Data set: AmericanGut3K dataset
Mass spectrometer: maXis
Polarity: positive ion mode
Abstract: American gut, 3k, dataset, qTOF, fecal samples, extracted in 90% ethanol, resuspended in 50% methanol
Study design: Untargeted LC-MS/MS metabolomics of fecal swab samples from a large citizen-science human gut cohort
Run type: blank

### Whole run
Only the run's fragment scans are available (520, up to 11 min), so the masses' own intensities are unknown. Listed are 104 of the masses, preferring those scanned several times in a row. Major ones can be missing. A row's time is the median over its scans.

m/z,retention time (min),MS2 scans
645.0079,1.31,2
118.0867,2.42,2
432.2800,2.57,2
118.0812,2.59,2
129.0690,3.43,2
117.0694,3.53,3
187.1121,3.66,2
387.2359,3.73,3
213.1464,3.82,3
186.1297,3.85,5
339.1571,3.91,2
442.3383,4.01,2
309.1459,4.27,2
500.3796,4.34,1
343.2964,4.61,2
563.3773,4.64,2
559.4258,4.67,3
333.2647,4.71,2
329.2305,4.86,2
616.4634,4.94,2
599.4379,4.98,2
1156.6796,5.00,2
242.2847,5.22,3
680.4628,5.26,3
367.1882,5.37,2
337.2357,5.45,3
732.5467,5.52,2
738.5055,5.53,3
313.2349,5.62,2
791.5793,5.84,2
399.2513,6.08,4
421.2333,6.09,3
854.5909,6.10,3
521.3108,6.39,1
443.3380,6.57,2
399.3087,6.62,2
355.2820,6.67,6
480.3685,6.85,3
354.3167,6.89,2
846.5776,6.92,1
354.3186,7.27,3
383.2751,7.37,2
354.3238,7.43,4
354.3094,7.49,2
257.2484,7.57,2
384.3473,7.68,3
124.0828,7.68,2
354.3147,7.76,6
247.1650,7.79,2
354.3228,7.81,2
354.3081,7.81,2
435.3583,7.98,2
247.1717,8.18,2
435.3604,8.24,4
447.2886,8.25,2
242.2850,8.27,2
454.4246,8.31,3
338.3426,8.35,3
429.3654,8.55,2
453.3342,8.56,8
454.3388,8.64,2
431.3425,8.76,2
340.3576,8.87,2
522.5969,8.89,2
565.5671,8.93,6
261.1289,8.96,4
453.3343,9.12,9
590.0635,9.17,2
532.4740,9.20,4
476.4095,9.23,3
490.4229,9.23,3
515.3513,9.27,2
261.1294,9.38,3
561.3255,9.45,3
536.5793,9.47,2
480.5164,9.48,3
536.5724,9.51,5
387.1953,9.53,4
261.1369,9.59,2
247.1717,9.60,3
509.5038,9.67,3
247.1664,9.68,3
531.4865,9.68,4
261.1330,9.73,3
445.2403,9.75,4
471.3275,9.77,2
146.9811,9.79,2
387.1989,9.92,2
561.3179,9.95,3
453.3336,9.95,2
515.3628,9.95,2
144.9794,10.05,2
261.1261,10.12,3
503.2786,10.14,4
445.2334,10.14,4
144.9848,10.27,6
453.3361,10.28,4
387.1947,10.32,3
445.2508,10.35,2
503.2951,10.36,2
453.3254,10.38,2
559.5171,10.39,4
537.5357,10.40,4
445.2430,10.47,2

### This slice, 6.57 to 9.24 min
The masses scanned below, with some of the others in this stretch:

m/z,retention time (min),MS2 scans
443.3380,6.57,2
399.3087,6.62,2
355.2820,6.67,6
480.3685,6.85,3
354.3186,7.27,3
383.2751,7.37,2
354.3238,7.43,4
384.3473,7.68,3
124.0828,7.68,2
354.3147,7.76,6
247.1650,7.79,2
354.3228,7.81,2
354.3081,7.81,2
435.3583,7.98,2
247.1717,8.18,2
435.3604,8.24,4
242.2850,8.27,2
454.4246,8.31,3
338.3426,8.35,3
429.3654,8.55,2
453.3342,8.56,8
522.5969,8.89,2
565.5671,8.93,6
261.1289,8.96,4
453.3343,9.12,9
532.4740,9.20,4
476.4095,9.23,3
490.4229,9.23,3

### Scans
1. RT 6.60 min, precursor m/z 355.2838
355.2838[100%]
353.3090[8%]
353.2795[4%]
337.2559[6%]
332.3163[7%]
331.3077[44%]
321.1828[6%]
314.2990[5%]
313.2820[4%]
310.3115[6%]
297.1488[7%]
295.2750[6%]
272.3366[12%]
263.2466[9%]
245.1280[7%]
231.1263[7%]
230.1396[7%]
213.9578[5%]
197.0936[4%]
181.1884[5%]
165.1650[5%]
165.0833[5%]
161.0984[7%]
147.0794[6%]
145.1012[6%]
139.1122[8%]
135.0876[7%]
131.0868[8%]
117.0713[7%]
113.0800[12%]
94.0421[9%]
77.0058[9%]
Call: Best ion formula, uncertain: C21H39O4+. This scan alone may not settle the call.

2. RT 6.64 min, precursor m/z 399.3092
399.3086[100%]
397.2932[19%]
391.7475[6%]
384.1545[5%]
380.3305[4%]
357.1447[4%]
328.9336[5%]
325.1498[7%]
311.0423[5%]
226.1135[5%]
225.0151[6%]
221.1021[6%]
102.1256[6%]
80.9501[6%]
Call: Best ion formula, uncertain: C21H44NaO5+. This ion alone may not settle the call.

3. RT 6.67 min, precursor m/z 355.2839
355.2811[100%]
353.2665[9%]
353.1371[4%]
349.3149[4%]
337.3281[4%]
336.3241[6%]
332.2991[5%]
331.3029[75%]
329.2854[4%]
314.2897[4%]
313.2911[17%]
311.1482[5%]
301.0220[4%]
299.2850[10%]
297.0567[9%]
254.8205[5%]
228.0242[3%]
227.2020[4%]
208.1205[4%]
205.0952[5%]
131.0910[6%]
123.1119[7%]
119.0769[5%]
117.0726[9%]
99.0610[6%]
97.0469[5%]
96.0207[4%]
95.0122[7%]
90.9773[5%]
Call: The ion is C21H39O4+. This scan alone may not settle the call.

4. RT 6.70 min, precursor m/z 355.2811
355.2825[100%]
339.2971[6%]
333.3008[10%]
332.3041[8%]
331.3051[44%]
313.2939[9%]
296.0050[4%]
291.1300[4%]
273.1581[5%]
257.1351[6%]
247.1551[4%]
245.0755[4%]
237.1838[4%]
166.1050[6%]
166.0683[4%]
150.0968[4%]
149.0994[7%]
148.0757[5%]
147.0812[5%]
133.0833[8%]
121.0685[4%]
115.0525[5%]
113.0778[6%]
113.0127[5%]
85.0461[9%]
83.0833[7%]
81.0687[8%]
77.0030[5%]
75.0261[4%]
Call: Best ion formula, uncertain: C19H40NaO4+. This ion alone may not settle the call.

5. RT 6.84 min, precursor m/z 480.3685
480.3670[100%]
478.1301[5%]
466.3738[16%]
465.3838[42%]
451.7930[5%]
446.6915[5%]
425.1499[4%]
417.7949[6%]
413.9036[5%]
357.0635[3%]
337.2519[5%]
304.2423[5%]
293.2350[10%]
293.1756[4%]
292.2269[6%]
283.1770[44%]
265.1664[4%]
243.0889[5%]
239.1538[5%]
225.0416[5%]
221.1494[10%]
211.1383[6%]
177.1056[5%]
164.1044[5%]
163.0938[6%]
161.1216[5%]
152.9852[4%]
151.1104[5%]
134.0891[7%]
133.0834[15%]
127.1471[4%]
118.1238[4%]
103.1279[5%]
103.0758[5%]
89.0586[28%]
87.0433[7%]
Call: Best ion formula, uncertain: C28H50NO5+.

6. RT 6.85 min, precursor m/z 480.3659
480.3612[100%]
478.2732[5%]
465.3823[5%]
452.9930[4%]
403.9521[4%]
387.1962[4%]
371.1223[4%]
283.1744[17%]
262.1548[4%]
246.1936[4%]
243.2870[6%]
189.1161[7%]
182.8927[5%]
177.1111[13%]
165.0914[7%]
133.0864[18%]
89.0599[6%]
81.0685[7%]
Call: Small ions: 133.0864 C6H13O3+, 89.0599 C4H9O2+. Possible markers: 133.0864 (polyethylene glycol unit), 89.0599 (polyethylene glycol unit).

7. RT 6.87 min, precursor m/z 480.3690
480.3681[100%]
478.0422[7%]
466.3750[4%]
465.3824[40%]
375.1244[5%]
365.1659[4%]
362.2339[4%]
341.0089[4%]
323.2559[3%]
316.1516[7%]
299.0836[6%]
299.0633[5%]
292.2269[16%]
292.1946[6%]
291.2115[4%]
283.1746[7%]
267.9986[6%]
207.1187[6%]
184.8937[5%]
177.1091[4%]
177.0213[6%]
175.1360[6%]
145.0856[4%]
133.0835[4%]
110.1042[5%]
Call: Best ion formula, uncertain: C26H51NNaO5+. This ion alone may not settle the call.

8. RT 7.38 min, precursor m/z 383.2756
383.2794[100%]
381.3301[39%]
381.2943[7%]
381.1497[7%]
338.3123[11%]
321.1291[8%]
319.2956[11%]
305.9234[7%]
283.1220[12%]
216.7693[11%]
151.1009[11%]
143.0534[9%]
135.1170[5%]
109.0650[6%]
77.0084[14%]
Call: Small ions: 135.1170 C10H15+, 109.0650 C7H9O+.

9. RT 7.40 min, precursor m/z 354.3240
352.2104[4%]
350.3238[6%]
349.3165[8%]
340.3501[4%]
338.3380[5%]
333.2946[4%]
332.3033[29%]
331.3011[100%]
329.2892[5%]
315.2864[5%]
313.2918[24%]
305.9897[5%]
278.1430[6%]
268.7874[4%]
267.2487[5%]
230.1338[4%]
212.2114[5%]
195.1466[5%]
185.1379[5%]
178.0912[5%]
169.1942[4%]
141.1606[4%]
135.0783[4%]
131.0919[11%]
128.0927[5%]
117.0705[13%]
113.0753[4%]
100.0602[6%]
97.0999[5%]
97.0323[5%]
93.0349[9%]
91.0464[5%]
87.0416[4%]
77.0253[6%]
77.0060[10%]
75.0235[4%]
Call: Small ions: 117.0705 C9H9+, 97.0999 C7H13+.

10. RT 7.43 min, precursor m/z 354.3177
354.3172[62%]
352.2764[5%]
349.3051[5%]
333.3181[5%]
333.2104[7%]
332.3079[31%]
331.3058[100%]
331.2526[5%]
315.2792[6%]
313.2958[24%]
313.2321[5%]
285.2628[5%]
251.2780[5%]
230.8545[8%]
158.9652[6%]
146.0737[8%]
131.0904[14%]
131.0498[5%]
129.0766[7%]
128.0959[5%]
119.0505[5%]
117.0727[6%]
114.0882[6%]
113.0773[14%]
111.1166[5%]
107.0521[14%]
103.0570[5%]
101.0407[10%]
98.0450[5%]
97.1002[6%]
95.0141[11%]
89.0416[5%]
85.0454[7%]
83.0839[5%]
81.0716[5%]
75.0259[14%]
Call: Small ions: 111.1166 C8H15+, 97.1002 C7H13+.

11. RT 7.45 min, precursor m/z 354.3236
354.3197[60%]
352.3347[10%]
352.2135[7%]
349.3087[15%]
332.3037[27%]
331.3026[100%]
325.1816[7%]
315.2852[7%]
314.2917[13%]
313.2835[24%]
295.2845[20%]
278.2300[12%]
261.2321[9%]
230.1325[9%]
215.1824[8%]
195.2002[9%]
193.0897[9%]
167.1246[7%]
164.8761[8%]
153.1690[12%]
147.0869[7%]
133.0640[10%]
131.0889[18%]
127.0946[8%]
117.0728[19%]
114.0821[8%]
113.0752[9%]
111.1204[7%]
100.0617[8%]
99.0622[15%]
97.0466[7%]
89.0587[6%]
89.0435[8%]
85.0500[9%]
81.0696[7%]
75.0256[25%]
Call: Small ions: 89.0587 C4H9O2+, 81.0696 C6H9+.

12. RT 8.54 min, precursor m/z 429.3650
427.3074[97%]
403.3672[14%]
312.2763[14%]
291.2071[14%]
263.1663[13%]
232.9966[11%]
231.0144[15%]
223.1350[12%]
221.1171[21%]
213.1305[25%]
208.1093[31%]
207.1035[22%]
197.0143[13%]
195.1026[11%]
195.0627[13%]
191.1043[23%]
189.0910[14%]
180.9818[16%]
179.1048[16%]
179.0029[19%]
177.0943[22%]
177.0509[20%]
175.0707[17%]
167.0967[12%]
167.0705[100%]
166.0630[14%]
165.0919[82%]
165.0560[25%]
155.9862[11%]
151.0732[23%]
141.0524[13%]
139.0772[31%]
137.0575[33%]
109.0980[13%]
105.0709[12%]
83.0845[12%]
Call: Small ions: 83.0845 C6H11+.

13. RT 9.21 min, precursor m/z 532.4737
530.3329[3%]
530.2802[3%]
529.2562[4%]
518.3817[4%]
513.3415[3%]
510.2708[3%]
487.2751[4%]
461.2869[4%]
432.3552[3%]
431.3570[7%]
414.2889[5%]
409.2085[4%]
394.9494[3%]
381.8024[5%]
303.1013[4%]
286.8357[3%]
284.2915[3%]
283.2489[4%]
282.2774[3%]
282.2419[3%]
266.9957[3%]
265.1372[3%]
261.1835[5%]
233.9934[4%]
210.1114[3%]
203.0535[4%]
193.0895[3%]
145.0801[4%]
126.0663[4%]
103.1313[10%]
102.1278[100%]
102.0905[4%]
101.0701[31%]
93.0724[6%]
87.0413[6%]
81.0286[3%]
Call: Best ion formula, uncertain: C34H62NO3+.
Peak assignments: 261.1835 C17H25O2+; 102.1278 C6H16N+

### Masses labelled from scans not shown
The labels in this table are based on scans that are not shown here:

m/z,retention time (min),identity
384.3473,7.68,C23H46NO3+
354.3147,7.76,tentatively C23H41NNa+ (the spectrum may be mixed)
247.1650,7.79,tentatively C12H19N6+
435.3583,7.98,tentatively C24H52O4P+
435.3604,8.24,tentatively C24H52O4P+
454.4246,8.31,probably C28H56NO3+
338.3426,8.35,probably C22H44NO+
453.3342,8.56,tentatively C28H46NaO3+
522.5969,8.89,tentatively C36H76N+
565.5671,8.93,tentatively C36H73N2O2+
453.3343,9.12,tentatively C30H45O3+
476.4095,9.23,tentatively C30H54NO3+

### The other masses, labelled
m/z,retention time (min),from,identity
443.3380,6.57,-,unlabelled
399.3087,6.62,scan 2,tentatively C21H44NaO5+
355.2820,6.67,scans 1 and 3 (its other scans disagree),tentatively C21H39O4+
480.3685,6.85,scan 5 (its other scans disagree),tentatively C28H50NO5+
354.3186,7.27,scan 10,unlabelled
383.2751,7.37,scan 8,unlabelled
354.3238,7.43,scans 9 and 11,unlabelled
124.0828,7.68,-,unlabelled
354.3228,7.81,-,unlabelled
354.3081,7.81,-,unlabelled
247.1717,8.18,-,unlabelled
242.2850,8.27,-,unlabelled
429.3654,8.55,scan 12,unlabelled
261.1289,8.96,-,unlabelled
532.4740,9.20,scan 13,tentatively C34H62NO3+
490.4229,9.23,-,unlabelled